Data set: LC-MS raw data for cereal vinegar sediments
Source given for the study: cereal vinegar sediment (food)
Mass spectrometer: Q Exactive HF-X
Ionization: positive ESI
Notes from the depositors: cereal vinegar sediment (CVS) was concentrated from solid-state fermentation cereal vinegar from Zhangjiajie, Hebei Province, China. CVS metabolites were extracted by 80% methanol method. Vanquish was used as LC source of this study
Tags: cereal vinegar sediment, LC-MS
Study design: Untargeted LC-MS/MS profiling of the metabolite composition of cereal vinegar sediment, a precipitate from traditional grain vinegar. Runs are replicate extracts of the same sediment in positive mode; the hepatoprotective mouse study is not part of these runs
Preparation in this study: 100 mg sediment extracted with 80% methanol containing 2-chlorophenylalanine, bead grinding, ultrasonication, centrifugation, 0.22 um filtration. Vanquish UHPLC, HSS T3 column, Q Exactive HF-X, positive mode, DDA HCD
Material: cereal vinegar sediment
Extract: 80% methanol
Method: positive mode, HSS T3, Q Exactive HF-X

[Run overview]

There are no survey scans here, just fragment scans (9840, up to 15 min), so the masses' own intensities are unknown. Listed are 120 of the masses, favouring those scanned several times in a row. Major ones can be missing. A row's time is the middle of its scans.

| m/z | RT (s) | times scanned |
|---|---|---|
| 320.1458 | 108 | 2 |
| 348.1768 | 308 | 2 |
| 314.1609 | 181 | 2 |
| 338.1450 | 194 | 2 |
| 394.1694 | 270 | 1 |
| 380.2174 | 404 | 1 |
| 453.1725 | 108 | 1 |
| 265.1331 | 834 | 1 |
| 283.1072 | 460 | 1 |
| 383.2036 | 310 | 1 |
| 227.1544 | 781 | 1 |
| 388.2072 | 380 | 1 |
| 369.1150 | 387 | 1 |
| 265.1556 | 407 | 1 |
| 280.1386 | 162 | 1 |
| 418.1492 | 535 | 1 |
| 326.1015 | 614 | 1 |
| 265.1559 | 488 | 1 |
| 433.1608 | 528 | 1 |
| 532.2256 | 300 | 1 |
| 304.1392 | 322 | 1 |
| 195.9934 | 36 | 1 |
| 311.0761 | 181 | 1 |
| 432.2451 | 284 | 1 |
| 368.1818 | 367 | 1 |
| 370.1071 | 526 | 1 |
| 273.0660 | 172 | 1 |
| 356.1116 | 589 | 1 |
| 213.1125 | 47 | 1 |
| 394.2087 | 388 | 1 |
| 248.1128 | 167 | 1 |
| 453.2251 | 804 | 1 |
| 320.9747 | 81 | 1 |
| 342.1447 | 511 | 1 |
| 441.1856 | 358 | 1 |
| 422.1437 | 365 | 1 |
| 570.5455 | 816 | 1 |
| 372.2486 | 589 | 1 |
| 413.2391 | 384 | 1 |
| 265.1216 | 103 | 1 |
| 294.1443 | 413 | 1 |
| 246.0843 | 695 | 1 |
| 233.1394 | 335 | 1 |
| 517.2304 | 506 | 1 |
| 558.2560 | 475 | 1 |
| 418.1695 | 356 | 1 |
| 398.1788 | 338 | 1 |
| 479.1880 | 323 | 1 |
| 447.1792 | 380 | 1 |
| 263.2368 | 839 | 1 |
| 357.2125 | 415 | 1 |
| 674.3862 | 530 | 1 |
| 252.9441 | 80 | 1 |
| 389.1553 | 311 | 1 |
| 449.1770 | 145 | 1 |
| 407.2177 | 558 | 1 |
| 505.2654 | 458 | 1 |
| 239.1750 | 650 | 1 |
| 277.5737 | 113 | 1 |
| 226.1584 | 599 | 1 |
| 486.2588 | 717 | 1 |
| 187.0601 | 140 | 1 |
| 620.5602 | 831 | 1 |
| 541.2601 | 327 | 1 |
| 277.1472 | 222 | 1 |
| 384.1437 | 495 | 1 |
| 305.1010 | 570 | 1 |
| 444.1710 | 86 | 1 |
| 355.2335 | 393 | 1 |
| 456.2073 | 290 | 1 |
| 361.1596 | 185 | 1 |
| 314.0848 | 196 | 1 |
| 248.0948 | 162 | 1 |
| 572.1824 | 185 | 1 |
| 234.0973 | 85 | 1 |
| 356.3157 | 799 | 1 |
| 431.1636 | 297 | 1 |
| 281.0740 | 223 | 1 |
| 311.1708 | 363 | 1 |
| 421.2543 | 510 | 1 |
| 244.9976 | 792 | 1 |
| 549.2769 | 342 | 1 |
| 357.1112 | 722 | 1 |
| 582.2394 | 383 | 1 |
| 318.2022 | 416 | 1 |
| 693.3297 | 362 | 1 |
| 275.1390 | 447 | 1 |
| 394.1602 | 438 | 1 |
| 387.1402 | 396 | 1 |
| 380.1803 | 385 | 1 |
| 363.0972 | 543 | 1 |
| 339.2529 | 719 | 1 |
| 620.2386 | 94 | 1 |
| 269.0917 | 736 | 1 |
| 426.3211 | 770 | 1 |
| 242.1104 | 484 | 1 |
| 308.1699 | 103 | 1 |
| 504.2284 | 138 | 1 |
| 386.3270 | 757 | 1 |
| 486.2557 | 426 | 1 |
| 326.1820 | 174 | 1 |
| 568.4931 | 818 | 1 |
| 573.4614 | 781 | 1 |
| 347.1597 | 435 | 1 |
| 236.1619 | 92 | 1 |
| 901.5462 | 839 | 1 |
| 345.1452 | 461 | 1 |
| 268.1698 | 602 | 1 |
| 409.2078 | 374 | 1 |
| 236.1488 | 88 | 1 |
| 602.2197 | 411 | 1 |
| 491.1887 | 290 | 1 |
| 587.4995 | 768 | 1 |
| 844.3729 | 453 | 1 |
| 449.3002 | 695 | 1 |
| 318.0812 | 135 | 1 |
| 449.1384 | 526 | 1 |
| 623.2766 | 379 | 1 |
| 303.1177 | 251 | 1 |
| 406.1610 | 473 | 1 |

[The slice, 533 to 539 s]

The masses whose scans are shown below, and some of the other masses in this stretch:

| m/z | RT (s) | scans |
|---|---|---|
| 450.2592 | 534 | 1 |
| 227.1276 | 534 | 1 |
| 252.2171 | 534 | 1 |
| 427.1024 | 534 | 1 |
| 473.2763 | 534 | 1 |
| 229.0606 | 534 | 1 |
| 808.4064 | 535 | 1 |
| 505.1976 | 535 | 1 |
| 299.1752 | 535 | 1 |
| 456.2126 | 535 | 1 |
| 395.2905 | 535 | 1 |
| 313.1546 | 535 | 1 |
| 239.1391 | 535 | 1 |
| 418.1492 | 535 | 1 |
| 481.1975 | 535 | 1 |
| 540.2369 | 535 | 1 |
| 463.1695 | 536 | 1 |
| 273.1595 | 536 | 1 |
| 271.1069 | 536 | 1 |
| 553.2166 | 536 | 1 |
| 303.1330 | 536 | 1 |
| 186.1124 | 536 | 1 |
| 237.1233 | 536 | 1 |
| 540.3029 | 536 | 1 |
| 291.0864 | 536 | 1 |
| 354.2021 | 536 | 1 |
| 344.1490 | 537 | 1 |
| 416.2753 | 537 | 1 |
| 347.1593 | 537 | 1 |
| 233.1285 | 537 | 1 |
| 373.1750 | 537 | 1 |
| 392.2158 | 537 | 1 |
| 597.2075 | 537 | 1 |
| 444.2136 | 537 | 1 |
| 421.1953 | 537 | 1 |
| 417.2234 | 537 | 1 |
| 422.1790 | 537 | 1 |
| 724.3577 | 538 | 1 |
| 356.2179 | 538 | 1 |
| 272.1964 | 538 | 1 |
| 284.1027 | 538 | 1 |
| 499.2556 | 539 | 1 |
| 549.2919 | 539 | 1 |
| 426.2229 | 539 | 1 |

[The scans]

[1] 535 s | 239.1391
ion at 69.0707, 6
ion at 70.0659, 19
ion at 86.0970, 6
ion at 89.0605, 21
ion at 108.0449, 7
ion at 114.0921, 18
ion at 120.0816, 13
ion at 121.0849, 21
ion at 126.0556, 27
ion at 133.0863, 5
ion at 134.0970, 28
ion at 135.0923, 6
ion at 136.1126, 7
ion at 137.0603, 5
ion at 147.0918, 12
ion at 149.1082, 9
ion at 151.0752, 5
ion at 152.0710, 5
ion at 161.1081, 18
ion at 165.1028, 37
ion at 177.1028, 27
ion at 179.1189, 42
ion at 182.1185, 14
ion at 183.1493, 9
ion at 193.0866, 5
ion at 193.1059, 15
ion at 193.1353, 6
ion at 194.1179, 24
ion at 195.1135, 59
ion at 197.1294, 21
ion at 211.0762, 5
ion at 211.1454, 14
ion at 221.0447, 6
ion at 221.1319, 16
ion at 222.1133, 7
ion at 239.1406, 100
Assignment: Ion formula probably C12H19N2O3+.
Annotated peaks:
- 69.0707 = C5H9+
- 70.0659 = C4H8N+
- 86.0970 = C5H12N+
- 108.0449 = C6H6NO+
- 114.0921 = C6H12NO+
- 120.0816 = C8H10N+
- 126.0556 = C6H8NO2+
- 134.0970 = C9H12N+
- 135.0923 = C8H11N2+
- 136.1126 = C9H14N+
- 137.0603 = C8H9O2+
- 147.0918 = C9H11N2+ (C3H8O3 lost)
- 149.1082 = C9H13N2+ (C3H6O3 lost)
- 151.0752 = C9H11O2+ (C3H8N2O lost)
- 152.0710 = C8H10NO2+ (C4H9NO lost)
- 161.1081 = C10H13N2+ (C2H6O3 lost)
- 165.1028 = C9H13N2O+ (C3H6O2 lost)
- 177.1028 = C10H13N2O+ (C2H6O2 lost)
- 179.1189 = C10H15N2O+ (C2H4O2 lost)
- 182.1185 = C10H16NO2+ (C2H3NO lost)
- 183.1493 = C10H19N2O+ (C2O2 lost)
- 193.0866 = C11H13O3+ (CH6N2 lost)
- 193.1353 = C11H17N2O+ (CH2O2 lost)
- 194.1179 = C11H16NO2+ (CH3NO lost)
- 195.1135 = C10H15N2O2+ (C2H4O lost)
- 197.1294 = C10H17N2O2+ (C2H2O lost)
- 211.1454 = C11H19N2O2+ (CO lost)
- 222.1133 = C12H16NO3+ (NH3 lost)
- 239.1406 = C12H19N2O3+ precursor

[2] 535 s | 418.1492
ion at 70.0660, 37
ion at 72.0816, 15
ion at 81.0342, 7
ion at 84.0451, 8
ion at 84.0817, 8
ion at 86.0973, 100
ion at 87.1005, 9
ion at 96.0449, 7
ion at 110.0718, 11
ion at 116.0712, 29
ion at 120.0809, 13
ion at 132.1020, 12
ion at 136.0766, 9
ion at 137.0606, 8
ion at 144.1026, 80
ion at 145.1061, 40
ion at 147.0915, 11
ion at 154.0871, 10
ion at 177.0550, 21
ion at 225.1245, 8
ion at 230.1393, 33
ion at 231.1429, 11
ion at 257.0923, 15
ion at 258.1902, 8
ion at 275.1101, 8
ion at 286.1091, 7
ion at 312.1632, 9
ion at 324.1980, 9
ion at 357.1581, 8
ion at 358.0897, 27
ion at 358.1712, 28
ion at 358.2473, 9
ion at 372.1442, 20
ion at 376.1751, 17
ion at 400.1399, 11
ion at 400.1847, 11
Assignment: Neutral losses: H2O to 400.1399. Low-mass fragments fit 154.0871 C8H12NO2+, 144.1026 C7H14NO2+, 137.0606 C8H9O2+, 136.0766 C8H10NO+, 132.1020 C6H14NO2+, 120.0809 C8H10N+, 116.0712 C5H10NO2+, 110.0718 C5H8N3+, 96.0449 C5H6NO+, 86.0973 C5H12N+, 84.0817 C5H10N+, 84.0451 C4H6NO+, 81.0342 C5H5O+, 72.0816 C4H10N+, 70.0660 C4H8N+. Possible markers: 86.0973 (leucine or isoleucine immonium), 70.0660 (proline immonium). Formula: undetermined. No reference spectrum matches.

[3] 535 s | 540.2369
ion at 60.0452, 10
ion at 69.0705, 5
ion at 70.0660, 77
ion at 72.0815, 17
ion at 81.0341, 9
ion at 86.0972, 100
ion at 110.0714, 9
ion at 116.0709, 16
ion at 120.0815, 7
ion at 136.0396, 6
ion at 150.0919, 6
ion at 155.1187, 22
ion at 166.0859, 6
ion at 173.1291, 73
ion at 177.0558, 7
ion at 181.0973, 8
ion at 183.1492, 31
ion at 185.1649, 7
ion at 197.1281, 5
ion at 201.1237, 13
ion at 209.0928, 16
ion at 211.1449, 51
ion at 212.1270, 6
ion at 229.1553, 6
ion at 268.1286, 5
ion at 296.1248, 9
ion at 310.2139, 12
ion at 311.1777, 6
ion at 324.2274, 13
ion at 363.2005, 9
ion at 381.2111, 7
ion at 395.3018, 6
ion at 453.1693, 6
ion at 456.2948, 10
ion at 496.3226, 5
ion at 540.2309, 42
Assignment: Low-mass fragments fit 173.1291 C8H17N2O2+, 155.1187 C8H15N2O+, 150.0919 C9H12NO+, 120.0815 C8H10N+, 116.0709 C5H10NO2+, 110.0714 C5H8N3+, 86.0972 C5H12N+, 81.0341 C5H5O+, 72.0815 C4H10N+, 70.0660 C4H8N+, 69.0705 C5H9+, 60.0452 C2H6NO+. Possible markers: 86.0972 (leucine or isoleucine immonium), 70.0660 (proline immonium). Formula: undetermined. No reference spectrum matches.

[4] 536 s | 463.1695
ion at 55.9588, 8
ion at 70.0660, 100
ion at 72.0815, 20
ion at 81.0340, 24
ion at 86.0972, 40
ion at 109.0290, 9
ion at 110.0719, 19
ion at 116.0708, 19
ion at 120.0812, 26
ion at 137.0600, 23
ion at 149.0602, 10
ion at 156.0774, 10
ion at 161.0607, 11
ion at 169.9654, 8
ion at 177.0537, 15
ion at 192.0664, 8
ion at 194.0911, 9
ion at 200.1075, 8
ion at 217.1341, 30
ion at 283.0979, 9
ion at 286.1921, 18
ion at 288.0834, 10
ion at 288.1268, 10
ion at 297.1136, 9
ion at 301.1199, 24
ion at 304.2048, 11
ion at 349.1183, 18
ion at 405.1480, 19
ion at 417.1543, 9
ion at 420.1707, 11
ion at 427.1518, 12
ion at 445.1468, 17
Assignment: Low-mass fragments fit 156.0774 C6H10N3O2+, 120.0812 C8H10N+, 116.0708 C5H10NO2+, 110.0719 C5H8N3+, 109.0290 C6H5O2+, 86.0972 C5H12N+, 81.0340 C5H5O+, 72.0815 C4H10N+, 70.0660 C4H8N+. Possible markers: 120.0812 (phenylalanine immonium), 110.0719 (histidine immonium), 86.0972 (leucine or isoleucine immonium). Formula: undetermined. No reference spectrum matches.

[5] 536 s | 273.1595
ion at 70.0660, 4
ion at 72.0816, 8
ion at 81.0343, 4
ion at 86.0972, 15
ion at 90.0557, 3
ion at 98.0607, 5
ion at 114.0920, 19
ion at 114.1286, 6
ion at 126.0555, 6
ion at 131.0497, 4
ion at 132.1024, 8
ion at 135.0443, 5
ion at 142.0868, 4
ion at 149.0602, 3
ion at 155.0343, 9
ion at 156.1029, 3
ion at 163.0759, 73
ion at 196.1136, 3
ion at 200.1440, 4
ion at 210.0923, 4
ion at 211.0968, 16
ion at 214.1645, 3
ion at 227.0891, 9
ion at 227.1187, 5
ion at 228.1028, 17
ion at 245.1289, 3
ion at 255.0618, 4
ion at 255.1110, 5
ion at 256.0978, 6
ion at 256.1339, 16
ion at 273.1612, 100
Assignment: C16H21N2O2+; most likely C16H20N2O2 as [M+H]+. No structure assigned.
Annotated peaks:
- 70.0660 = C4H8N+
- 72.0816 = C4H10N+
- 81.0343 = C5H5O+
- 86.0972 = C5H12N+
- 90.0557 = C3H8NO2+
- 98.0607 = C5H8NO+
- 114.0920 = C6H12NO+
- 114.1286 = C7H16N+
- 126.0555 = C6H8NO2+
- 131.0497 = C9H7O+
- 132.1024 = C6H14NO2+
- 135.0443 = C8H7O2+
- 142.0868 = C7H12NO2+
- 149.0602 = C9H9O2+
- 156.1029 = C8H14NO2+
- 163.0759 = C10H11O2+
- 196.1136 = C14H14N+ (C2H7NO2 lost)
- 200.1440 = C14H18N+ (C2H3NO2 lost)
- 210.0923 = C14H12NO+
- 227.1187 = C14H15N2O+ (C2H6O lost)
- 228.1028 = C14H14NO2+ (C2H7N lost)
- 245.1289 = C14H17N2O2+ (C2H4 lost)
- 256.1339 = C16H18NO2+ (NH3 lost)
- 273.1612 = C16H21N2O2+ precursor

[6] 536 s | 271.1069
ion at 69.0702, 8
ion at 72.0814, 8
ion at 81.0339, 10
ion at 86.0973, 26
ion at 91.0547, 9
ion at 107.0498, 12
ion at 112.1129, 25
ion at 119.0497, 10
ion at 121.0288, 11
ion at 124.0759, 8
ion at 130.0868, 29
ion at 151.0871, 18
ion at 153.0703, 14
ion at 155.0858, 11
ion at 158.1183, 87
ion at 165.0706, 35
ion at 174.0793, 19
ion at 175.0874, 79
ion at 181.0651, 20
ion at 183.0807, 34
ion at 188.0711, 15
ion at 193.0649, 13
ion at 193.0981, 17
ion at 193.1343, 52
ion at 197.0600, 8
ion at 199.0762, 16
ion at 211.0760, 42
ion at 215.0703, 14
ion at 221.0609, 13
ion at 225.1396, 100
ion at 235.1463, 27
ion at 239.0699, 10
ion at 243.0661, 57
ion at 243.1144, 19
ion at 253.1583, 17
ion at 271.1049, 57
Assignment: Neutral losses: CO to 243.1144. Low-mass fragments fit 158.1183 C8H16NO2+, 155.0858 C12H11+, 151.0871 C8H11N2O+, 130.0868 C6H12NO2+, 124.0759 C7H10NO+, 112.1129 C7H14N+, 107.0498 C7H7O+, 91.0547 C7H7+, 86.0973 C5H12N+, 81.0339 C5H5O+, 72.0814 C4H10N+, 69.0702 C5H9+. Possible markers: 86.0973 (leucine or isoleucine immonium). Formula: undetermined. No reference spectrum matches.

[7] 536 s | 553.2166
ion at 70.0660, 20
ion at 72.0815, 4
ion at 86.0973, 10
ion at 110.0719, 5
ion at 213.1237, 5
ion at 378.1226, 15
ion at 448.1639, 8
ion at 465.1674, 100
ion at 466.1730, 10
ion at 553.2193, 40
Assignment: Low-mass fragments fit 110.0719 C5H8N3+, 86.0973 C5H12N+, 70.0660 C4H8N+. Possible markers: 70.0660 (proline immonium). Formula: undetermined. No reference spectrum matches.

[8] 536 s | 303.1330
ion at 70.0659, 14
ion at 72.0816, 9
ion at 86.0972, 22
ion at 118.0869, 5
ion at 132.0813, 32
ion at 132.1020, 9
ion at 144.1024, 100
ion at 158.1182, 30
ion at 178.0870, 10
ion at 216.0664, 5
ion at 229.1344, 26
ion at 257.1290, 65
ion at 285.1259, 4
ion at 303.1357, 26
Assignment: Ion formula probably C16H19N2O4+.
Annotated peaks:
- 70.0659 = C4H8N+
- 72.0816 = C4H10N+
- 86.0972 = C5H12N+
- 118.0869 = C5H12NO2+
- 132.0813 = C9H10N+
- 132.1020 = C6H14NO2+
- 144.1024 = C7H14NO2+
- 178.0870 = C10H12NO2+
- 216.0664 = C12H10NO3+ (C4H9NO lost)
- 229.1344 = C14H17N2O+ (C2H2O3 lost)
- 257.1290 = C15H17N2O2+ (CH2O2 lost)
- 303.1357 = C16H19N2O4+ precursor

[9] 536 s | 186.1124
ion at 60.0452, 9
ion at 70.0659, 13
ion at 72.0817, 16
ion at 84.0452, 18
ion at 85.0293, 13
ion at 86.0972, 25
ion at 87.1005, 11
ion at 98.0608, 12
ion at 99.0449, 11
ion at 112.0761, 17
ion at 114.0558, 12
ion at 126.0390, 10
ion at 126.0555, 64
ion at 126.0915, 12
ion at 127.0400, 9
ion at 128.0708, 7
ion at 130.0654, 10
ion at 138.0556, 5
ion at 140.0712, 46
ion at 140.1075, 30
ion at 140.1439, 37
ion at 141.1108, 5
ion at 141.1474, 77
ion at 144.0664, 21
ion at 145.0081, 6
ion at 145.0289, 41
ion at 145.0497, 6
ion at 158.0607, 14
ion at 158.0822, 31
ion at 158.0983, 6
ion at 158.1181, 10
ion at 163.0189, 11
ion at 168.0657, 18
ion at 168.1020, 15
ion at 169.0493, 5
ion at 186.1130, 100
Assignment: Ion formula C9H16NO3+; adduct and structure open.
Annotated peaks:
- 60.0452 = C2H6NO+
- 70.0659 = C4H8N+
- 72.0817 = C4H10N+
- 84.0452 = C4H6NO+
- 85.0293 = C4H5O2+
- 86.0972 = C5H12N+
- 98.0608 = C5H8NO+ (C4H8O2 lost)
- 99.0449 = C5H7O2+ (C4H9NO lost)
- 112.0761 = C6H10NO+ (C3H6O2 lost)
- 114.0558 = C5H8NO2+ (C4H8O lost)
- 126.0555 = C6H8NO2+ (C3H8O lost)
- 126.0915 = C7H12NO+ (C2H4O2 lost)
- 127.0400 = C6H7O3+ (C3H9N lost)
- 128.0708 = C6H10NO2+ (C3H6O lost)
- 138.0556 = C7H8NO2+
- 140.0712 = C7H10NO2+ (C2H6O lost)
- 140.1075 = C8H14NO+ (CH2O2 lost)
- 144.0664 = C6H10NO3+ (C3H6 lost)
- 158.0822 = C7H12NO3+ (C2H4 lost)
- 158.1181 = C8H16NO2+ (CO lost)
- 168.1020 = C9H14NO2+ (H2O lost)
- 186.1130 = C9H16NO3+ precursor

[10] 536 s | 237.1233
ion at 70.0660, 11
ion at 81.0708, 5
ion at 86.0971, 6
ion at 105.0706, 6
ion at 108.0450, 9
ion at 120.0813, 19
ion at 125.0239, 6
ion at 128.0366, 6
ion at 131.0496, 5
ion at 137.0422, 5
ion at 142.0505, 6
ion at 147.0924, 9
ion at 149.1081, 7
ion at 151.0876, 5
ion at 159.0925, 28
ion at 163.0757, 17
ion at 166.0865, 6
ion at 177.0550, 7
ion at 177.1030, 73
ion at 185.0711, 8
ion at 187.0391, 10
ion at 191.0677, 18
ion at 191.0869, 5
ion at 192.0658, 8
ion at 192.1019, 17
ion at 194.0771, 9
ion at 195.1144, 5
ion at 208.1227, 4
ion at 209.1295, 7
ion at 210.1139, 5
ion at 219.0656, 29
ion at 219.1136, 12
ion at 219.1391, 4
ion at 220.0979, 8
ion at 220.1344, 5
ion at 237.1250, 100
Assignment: Ion formula C12H17N2O3+; adduct and structure open.
Annotated peaks:
- 70.0660 = C4H8N+
- 81.0708 = C6H9+
- 86.0971 = C5H12N+
- 105.0706 = C8H9+
- 108.0450 = C6H6NO+
- 120.0813 = C8H10N+
- 125.0239 = C6H5O3+
- 131.0496 = C9H7O+
- 142.0505 = C6H8NO3+ (C6H9N lost)
- 147.0924 = C9H11N2+ (C3H6O3 lost)
- 149.1081 = C9H13N2+ (C3H4O3 lost)
- 151.0876 = C8H11N2O+ (C4H6O2 lost)
- 159.0925 = C10H11N2+ (C2H6O3 lost)
- 163.0757 = C10H11O2+ (C2H6N2O lost)
- 166.0865 = C9H12NO2+ (C3H5NO lost)
- 177.0550 = C10H9O3+ (C2H8N2 lost)
- 177.1030 = C10H13N2O+ (C2H4O2 lost)
- 185.0711 = C11H9N2O+
- 192.0658 = C10H10NO3+ (C2H7N lost)
- 192.1019 = C11H14NO2+ (CH3NO lost)
- 195.1144 = C10H15N2O2+ (C2H2O lost)
- 209.1295 = C11H17N2O2+ (CO lost)
- 210.1139 = C11H16NO3+ (HCN lost)
- 219.1136 = C12H15N2O2+ (H2O lost)
- 220.0979 = C12H14NO3+ (NH3 lost)
- 237.1250 = C12H17N2O3+ precursor

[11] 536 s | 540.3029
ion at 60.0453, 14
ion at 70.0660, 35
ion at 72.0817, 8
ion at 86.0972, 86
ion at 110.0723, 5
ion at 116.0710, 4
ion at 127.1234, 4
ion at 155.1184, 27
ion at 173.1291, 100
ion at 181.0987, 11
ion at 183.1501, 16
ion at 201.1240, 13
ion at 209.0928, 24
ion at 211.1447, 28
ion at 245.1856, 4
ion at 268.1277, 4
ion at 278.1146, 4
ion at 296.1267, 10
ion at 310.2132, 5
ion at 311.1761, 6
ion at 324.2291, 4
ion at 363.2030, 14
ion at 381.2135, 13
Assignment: C25H42N5O8+; most likely C25H41N5O8 as [M+H]+. No structure assigned.
Annotated peaks:
- 60.0453 = C2H6NO+
- 70.0660 = C4H8N+
- 72.0817 = C4H10N+
- 86.0972 = C5H12N+
- 110.0723 = C5H8N3+
- 116.0710 = C5H10NO2+
- 127.1234 = C7H15N2+
- 155.1184 = C8H15N2O+
- 173.1291 = C8H17N2O2+
- 181.0987 = C9H13N2O2+
- 183.1501 = C10H19N2O+
- 201.1240 = C9H17N2O3+
- 209.0928 = C10H13N2O3+
- 211.1447 = C11H19N2O2+
- 278.1146 = C13H16N3O4+
- 310.2132 = C16H28N3O3+
- 324.2291 = C17H30N3O3+
- 363.2030 = C17H31O8+

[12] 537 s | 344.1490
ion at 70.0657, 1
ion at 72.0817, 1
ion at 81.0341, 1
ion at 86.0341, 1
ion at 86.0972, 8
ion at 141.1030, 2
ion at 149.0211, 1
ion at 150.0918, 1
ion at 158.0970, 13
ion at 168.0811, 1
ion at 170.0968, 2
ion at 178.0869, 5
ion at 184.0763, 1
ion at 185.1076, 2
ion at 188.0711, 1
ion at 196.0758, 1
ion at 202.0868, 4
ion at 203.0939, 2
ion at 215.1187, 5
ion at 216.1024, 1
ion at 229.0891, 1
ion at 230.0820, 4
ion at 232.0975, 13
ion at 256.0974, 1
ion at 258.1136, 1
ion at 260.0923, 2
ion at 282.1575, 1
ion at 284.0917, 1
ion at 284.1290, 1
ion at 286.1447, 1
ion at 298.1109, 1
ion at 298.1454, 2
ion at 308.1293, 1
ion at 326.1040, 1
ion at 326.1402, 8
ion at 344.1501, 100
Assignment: Ion formula C19H22NO5+; adduct and structure open.
Annotated peaks:
- 70.0657 = C4H8N+
- 72.0817 = C4H10N+
- 81.0341 = C5H5O+
- 86.0972 = C5H12N+
- 150.0918 = C9H12NO+
- 158.0970 = C11H12N+
- 168.0811 = C12H10N+
- 170.0968 = C12H12N+
- 178.0869 = C10H12NO2+
- 184.0763 = C12H10NO+
- 188.0711 = C11H10NO2+
- 196.0758 = C13H10NO+
- 202.0868 = C12H12NO2+
- 216.1024 = C13H14NO2+
- 230.0820 = C13H12NO3+
- 232.0975 = C13H14NO3+
- 256.0974 = C15H14NO3+ (C4H8O2 lost)
- 258.1136 = C15H16NO3+ (C4H6O2 lost)
- 260.0923 = C14H14NO4+ (C5H8O lost)
- 284.1290 = C17H18NO3+ (C2H4O2 lost)
- 286.1447 = C17H20NO3+ (C2H2O2 lost)
- 298.1454 = C18H20NO3+ (CH2O2 lost)
- 308.1293 = C19H18NO3+ (2 H2O lost)
- 326.1402 = C19H20NO4+ (H2O lost)
- 344.1501 = C19H22NO5+ precursor

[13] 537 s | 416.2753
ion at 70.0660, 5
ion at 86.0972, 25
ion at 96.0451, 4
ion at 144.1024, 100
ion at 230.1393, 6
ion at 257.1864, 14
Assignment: C20H38N3O6+; most likely C20H37N3O6 as [M+H]+. No structure assigned.
Annotated peaks:
- 70.0660 = C4H8N+
- 86.0972 = C5H12N+
- 96.0451 = C5H6NO+
- 144.1024 = C7H14NO2+
- 230.1393 = C11H20NO4+
- 257.1864 = C13H25N2O3+

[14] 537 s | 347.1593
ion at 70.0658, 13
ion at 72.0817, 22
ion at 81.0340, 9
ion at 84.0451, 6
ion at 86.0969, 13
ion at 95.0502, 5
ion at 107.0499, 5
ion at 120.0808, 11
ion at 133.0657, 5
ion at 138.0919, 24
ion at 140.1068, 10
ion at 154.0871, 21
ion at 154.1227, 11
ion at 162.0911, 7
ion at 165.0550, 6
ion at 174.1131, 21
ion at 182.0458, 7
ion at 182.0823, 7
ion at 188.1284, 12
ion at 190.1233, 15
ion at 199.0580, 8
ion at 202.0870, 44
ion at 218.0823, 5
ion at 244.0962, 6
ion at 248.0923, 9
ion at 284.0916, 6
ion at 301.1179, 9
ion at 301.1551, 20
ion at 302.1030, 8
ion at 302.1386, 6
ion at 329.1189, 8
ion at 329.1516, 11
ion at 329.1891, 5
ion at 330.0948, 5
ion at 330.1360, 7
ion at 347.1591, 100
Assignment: Neutral losses: CH3NO to 302.1386, C2H7N to 302.1030, CH2O2 to 301.1551, C2H6O to 301.1179. Low-mass fragments fit 174.1131 C8H16NO3+, 154.0871 C8H12NO2+, 138.0919 C8H12NO+, 120.0808 C8H10N+, 107.0499 C7H7O+, 86.0969 C5H12N+, 84.0451 C4H6NO+, 81.0340 C5H5O+, 70.0658 C4H8N+. Possible markers: 120.0808 (phenylalanine immonium), 86.0969 (leucine or isoleucine immonium), 70.0658 (proline immonium). Formula: undetermined. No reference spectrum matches.

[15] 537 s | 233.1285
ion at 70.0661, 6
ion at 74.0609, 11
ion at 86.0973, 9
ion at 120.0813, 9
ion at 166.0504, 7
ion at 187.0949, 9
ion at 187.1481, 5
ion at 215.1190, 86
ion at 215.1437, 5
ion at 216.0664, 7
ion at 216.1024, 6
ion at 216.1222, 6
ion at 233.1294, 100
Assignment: Ion formula C13H17N2O2+; adduct and structure open.
Annotated peaks:
- 70.0661 = C4H8N+
- 74.0609 = C3H8NO+
- 86.0973 = C5H12N+
- 120.0813 = C8H10N+
- 215.1190 = C13H15N2O+ (H2O lost)
- 216.1024 = C13H14NO2+ (NH3 lost)
- 233.1294 = C13H17N2O2+ precursor

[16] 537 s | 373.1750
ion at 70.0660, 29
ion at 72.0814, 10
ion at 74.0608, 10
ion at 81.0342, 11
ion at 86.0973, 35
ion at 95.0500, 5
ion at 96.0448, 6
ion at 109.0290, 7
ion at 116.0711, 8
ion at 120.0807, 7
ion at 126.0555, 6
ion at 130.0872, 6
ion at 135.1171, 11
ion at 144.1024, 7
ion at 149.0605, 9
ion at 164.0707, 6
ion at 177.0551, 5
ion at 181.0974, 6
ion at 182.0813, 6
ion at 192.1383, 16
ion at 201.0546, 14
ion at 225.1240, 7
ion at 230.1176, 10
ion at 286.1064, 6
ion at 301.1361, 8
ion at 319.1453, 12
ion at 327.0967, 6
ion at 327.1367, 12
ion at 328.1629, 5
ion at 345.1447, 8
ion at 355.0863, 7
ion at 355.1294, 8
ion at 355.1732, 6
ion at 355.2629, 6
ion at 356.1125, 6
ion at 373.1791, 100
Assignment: Ion formula probably C20H25N2O5+. This scan alone may not settle the call.
Annotated peaks:
- 70.0660 = C4H8N+
- 72.0814 = C4H10N+
- 74.0608 = C3H8NO+
- 81.0342 = C5H5O+
- 86.0973 = C5H12N+
- 95.0500 = C6H7O+
- 96.0448 = C5H6NO+
- 109.0290 = C6H5O2+
- 116.0711 = C5H10NO2+
- 120.0807 = C8H10N+
- 126.0555 = C6H8NO2+
- 130.0872 = C6H12NO2+
- 135.1171 = C10H15+
- 144.1024 = C7H14NO2+
- 149.0605 = C9H9O2+
- 164.0707 = C9H10NO2+
- 177.0551 = C10H9O3+
- 181.0974 = C9H13N2O2+
- 182.0813 = C9H12NO3+
- 192.1383 = C12H18NO+
- 201.0546 = C12H9O3+
- 225.1240 = C11H17N2O3+
- 319.1453 = C20H19N2O2+ (3 H2O lost)
- 373.1791 = C20H25N2O5+ precursor

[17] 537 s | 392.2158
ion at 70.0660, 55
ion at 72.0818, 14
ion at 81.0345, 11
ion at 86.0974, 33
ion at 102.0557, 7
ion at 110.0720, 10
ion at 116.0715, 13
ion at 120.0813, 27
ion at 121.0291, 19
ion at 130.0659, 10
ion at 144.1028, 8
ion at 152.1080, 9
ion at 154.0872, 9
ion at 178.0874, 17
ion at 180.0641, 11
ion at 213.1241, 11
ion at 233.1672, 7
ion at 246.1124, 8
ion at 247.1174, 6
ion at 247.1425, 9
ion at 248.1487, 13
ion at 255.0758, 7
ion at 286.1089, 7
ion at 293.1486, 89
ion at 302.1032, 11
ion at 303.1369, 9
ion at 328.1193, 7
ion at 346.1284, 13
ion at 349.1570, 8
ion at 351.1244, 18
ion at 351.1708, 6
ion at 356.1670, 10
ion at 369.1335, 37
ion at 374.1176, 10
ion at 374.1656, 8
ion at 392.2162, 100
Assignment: Low-mass fragments fit 154.0872 C8H12NO2+, 152.1080 C9H14NO+, 144.1028 C7H14NO2+, 130.0659 C9H8N+, 120.0813 C8H10N+, 116.0715 C5H10NO2+, 110.0720 C5H8N3+, 102.0557 C4H8NO2+, 86.0974 C5H12N+. Possible markers: 120.0813 (phenylalanine immonium), 86.0974 (leucine or isoleucine immonium). Formula: undetermined. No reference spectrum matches.

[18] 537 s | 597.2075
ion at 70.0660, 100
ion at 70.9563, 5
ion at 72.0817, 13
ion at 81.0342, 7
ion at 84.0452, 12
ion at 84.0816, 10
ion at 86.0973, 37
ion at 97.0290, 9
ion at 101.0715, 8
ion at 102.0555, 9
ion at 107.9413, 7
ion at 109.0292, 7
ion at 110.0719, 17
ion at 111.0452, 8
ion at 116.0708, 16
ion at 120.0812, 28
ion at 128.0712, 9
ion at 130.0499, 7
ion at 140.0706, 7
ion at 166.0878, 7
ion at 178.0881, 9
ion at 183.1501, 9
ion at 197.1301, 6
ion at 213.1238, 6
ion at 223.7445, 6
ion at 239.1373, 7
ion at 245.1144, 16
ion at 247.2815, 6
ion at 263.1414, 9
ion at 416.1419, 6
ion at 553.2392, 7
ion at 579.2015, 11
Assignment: Low-mass fragments fit 128.0712 C6H10NO2+, 120.0812 C8H10N+, 116.0708 C5H10NO2+, 110.0719 C5H8N3+, 109.0292 C6H5O2+, 102.0555 C4H8NO2+, 101.0715 C4H9N2O+, 97.0290 C5H5O2+, 86.0973 C5H12N+, 84.0816 C5H10N+, 84.0452 C4H6NO+, 81.0342 C5H5O+. Possible markers: 120.0812 (phenylalanine immonium), 110.0719 (histidine immonium), 86.0973 (leucine or isoleucine immonium). Formula: undetermined. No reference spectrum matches.

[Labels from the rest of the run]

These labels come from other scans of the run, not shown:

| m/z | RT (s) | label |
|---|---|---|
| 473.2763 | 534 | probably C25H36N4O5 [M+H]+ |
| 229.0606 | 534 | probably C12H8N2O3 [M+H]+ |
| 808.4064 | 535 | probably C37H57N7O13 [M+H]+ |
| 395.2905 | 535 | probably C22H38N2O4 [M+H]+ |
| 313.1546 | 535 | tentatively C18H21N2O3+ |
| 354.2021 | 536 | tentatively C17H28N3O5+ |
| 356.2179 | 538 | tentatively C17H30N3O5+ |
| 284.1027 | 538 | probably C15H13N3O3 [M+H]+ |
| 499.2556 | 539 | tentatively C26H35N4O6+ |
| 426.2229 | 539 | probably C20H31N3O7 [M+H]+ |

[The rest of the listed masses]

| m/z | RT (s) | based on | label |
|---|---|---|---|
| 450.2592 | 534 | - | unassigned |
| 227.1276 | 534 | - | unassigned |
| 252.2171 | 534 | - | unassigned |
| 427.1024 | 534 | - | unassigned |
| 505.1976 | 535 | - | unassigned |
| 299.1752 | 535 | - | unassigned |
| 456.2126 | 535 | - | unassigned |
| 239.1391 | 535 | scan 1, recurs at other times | tentatively C12H19N2O3+ (perhaps background, or a peak's tail) |
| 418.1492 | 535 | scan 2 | unassigned |
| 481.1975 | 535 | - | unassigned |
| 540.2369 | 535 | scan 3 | unassigned |
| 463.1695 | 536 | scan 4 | unassigned |
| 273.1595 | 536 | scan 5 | probably C16H20N2O2 [M+H]+ |
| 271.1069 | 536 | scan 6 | unassigned |
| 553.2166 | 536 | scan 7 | unassigned |
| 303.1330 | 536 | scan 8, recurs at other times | tentatively C16H19N2O4+ (perhaps background, or a peak's tail) |
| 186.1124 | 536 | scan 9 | C9H16NO3+ |
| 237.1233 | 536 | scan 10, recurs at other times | C12H17N2O3+ (perhaps background, or a peak's tail) |
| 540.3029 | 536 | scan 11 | probably C25H41N5O8 [M+H]+ |
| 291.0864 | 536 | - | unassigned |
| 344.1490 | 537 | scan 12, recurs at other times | C19H22NO5+ (perhaps background, or a peak's tail) |
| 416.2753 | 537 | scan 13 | probably C20H37N3O6 [M+H]+ |
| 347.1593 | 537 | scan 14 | unassigned |
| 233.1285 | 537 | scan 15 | C13H17N2O2+ |
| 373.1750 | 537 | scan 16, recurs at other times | tentatively C20H25N2O5+ (perhaps background, or a peak's tail) |
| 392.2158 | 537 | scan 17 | unassigned |
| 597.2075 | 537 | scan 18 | unassigned |
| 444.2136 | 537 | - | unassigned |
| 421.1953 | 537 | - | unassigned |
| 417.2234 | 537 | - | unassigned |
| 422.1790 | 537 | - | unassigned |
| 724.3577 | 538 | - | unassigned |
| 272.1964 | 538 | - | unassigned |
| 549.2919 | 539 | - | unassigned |